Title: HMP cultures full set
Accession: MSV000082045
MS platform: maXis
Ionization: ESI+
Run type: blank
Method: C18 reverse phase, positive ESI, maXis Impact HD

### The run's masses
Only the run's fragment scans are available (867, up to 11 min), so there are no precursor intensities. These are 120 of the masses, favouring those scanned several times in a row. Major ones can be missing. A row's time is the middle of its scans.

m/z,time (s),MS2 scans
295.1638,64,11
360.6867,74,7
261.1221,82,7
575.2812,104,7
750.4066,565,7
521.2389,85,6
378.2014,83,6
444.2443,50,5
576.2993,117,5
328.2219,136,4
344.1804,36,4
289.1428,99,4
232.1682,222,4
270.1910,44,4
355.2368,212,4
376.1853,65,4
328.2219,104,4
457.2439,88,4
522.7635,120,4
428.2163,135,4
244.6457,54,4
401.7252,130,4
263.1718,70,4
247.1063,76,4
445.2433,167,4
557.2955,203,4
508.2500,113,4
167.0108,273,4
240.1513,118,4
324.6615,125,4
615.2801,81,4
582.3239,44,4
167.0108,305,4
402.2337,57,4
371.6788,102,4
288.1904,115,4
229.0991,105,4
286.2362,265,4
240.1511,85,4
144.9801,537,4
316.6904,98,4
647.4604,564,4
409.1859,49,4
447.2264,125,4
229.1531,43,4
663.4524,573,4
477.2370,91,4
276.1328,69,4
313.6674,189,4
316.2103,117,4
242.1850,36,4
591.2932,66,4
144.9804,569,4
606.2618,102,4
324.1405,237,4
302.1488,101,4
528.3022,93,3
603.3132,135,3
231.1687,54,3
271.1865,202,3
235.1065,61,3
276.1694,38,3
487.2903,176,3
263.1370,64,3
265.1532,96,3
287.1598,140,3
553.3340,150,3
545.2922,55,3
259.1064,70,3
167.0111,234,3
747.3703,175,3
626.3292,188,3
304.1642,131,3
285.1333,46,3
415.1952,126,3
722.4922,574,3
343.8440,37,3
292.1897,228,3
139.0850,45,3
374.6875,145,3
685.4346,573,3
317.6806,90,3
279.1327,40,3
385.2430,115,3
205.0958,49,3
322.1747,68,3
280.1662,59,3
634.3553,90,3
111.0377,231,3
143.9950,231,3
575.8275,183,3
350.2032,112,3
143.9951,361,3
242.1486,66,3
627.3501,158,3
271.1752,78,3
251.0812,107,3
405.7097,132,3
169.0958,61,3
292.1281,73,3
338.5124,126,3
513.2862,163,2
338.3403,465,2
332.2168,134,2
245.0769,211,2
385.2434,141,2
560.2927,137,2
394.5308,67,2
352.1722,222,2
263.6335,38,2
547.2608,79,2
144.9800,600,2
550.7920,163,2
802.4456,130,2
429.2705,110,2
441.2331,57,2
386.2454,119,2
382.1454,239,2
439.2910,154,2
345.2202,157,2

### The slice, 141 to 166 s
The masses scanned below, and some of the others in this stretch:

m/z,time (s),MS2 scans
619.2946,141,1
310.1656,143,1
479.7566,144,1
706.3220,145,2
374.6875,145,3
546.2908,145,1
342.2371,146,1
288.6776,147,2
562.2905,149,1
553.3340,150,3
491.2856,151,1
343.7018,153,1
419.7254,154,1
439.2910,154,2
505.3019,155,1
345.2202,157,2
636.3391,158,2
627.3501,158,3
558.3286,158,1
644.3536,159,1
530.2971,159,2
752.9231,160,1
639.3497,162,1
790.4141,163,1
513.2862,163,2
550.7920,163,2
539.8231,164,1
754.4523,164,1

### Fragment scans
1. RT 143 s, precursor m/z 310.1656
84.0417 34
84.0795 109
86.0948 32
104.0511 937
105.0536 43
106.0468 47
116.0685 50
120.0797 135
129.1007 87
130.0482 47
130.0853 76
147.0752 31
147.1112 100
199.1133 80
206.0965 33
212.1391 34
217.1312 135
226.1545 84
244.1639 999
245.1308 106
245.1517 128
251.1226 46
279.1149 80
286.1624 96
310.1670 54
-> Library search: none. No formula scored well. By mass alone: 116.0685 C5H10NO2+, 84.0795 C5H10N+.

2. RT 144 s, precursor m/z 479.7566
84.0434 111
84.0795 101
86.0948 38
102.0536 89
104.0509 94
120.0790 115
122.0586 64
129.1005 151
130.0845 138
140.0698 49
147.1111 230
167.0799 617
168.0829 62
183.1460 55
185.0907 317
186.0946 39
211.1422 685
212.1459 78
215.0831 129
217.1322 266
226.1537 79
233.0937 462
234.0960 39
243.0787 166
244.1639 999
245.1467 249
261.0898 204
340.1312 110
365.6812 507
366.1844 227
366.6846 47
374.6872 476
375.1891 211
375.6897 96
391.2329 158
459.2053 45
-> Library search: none. No formula scored well. By mass alone: 147.1111 C6H15N2O2+, 102.0536 C4H8NO2+, 84.0795 C5H10N+, 84.0434 C4H6NO+.

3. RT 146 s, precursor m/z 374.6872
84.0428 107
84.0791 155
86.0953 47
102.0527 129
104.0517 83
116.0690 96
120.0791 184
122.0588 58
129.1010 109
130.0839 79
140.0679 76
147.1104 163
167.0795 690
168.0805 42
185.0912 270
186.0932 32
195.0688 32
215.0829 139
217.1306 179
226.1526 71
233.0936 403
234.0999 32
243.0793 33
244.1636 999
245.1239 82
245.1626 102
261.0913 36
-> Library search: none. No formula scored well. By mass alone: 147.1104 C6H15N2O2+, 116.0690 C5H10NO2+, 84.0791 C5H10N+. Often a marker: 84.0791 (lysine or pipecolate immonium); isomers are possible.

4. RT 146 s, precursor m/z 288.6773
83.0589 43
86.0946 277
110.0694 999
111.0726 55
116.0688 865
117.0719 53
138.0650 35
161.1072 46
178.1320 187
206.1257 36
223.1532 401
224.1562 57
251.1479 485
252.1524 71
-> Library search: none. No formula scored well. By mass alone: 86.0946 C5H12N+. Often a marker: 86.0946 (leucine or isoleucine immonium); isomers are possible.

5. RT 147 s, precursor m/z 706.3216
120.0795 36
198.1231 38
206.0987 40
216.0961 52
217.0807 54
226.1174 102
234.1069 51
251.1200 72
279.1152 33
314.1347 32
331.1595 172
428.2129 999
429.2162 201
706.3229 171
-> Ion C32H48N7O9S+, likely [M+H]+ of C32H47N7O9S; structure open.
Peak formulas, by exact mass:
  706.3229: C32H48N7O9S+ (precursor)
  226.1174: C10H16N3O3+
Ranked candidates for C32H47N7O9S [M+H]+:
  CSCCC(N)C(=O)NC(Cc1ccccc1)C(=O)N1CCCC1C(=O)N1CCCC1C(=O)NC(CCC(N)=O)C(=O)NC(CO)C(=O)O (in silico): 19%
  none of these: 81%

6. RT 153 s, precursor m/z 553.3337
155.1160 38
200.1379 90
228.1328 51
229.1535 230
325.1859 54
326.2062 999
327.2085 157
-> [M+H]+ of C26H44N6O7; a weak lead is CCC(C)C(NC(=O)C(N)CC(N)=O)C(=O)N1CCCC1C(=O)N1CCCC1C(=O)NC(CC(C)C)C(=O)O or something close to it.
Peak formulas, by exact mass:
  229.1535: C11H21N2O3+
  228.1328: C10H18N3O3+
  200.1379: C9H18N3O2+

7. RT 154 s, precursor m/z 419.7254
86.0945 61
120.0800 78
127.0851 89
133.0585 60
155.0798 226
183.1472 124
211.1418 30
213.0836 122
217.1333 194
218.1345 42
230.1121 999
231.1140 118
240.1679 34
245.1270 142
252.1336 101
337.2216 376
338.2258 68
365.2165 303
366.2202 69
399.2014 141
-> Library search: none. No formula scored well. By mass alone: 86.0945 C5H12N+.

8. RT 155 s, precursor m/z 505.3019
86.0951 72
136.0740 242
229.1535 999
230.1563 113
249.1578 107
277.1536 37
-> [M+H]+ of C26H40N4O6; a weak lead is CCC(C)C(NC(=O)C1CCCN1C(=O)C(NC(=O)C(N)Cc1ccc(O)cc1)C(C)CC)C(=O)O or something close to it. Likely class: Polypeptides.
Peak formulas, by exact mass:
  249.1578: C14H21N2O2+
  229.1535: C11H21N2O3+
  136.0740: C8H10NO+
  86.0951: C5H12N+
Ranked candidates for C26H40N4O6 [M+H]+:
  CCC(C)C(NC(=O)C1CCCN1C(=O)C(NC(=O)C(N)Cc1ccc(O)cc1)C(C)CC)C(=O)O: 38%
  CCC(C)C(NC(=O)C1CCCN1C(=O)C(CC(C)C)NC(=O)C(N)Cc1ccc(O)cc1)C(=O)O (in silico): 3%
  CCC(C)C(NC(=O)C(N)Cc1ccc(O)cc1)C(=O)N1CCCC1C(=O)NC(CC(C)C)C(=O)O (in silico): 3%
  none of these: 56%

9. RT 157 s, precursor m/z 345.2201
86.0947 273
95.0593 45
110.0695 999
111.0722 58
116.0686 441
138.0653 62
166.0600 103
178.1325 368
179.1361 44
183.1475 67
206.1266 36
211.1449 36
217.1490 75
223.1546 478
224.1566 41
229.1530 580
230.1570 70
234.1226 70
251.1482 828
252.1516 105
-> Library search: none. No formula scored well. By mass alone: 116.0686 C5H10NO2+, 110.0695 C5H8N3+, 86.0947 C5H12N+. Often a marker: 110.0695 (histidine immonium), 86.0947 (leucine or isoleucine immonium); isomers are possible.

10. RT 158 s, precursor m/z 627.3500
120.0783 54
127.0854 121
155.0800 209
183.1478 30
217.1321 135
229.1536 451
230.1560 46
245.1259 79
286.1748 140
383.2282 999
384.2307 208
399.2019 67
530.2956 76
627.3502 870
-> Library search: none. Formula candidates: C37H47N4O5+ 0.11.

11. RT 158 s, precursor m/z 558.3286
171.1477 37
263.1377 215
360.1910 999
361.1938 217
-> Likely CC(C)C(N)C(=O)NC(C(=O)N1CCCC1C(=O)N1CCCC1C(=O)NC(Cc1ccccc1)C(=O)O)C(C)C or a close isomer (C29H43N5O6, [M+H]+). Likely class: Polypeptides.
Peak formulas, by exact mass:
  360.1910: C21H28O5+•
  263.1377: C14H19N2O3+

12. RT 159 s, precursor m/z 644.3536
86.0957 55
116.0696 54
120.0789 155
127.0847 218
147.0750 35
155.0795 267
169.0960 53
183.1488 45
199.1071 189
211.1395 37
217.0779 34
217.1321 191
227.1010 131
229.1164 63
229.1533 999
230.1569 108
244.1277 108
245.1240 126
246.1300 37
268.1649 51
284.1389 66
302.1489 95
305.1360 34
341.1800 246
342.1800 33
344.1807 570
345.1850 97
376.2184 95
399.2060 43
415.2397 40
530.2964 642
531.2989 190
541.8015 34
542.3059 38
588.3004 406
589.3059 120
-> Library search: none. No formula scored well. By mass alone: 116.0696 C5H10NO2+, 86.0957 C5H12N+.

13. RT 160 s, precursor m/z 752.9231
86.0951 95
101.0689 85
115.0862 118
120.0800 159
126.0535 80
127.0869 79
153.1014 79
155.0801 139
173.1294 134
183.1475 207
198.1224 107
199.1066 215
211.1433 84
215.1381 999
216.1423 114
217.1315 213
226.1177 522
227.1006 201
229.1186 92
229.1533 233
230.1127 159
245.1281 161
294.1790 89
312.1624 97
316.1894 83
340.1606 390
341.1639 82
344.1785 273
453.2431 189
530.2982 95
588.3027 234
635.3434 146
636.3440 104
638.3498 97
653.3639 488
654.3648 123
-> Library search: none. No formula scored well. By mass alone: 153.1014 C8H13N2O+, 115.0862 C5H11N2O+, 101.0689 C4H9N2O+, 86.0951 C5H12N+.

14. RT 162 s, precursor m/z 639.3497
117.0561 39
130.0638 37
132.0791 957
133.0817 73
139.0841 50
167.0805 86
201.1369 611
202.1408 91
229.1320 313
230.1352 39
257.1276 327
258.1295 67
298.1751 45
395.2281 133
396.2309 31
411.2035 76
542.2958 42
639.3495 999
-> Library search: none. Formula candidates: C38H47N4O5+ 0.12. By mass alone: 132.0791 C9H10N+.

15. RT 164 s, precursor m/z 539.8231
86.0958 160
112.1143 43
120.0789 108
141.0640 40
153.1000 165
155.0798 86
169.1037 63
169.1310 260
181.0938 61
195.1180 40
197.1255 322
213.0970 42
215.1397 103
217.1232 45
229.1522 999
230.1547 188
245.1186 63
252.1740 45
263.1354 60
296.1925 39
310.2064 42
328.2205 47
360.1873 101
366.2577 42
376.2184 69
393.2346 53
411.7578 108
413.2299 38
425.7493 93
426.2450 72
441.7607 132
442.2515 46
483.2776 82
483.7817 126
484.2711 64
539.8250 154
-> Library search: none. No formula scored well. By mass alone: 86.0958 C5H12N+. Often a marker: 86.0958 (leucine or isoleucine immonium); isomers are possible.

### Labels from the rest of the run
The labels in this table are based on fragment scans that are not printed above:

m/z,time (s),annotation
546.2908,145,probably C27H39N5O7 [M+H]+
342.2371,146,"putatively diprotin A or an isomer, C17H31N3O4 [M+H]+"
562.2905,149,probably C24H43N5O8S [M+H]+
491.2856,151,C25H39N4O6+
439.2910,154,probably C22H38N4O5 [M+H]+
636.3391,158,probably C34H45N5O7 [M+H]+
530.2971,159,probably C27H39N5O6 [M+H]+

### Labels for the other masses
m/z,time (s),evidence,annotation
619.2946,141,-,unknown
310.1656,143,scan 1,unknown
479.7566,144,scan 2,unknown
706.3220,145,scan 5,probably C32H47N7O9S [M+H]+
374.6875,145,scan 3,unknown
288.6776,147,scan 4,unknown
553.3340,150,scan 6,"tentatively CCC(C)C(NC(=O)C(N)CC(N)=O)C(=O)N1CCCC1C(=O)N1CCCC1C(=O)NC(CC(C)C)C(=O)O or an isomer, C26H44N6O7 [M+H]+"
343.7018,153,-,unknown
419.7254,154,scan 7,unknown
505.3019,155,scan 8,"tentatively CCC(C)C(NC(=O)C1CCCN1C(=O)C(NC(=O)C(N)Cc1ccc(O)cc1)C(C)CC)C(=O)O or an isomer, C26H40N4O6 [M+H]+"
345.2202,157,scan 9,unknown
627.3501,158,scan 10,unknown
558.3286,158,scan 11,"likely CC(C)C(N)C(=O)NC(C(=O)N1CCCC1C(=O)N1CCCC1C(=O)NC(Cc1ccccc1)C(=O)O)C(C)C or an isomer, C29H43N5O6 [M+H]+"
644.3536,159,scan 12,unknown
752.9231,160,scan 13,unknown
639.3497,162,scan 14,unknown
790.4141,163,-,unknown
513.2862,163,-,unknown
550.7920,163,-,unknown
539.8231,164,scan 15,unknown
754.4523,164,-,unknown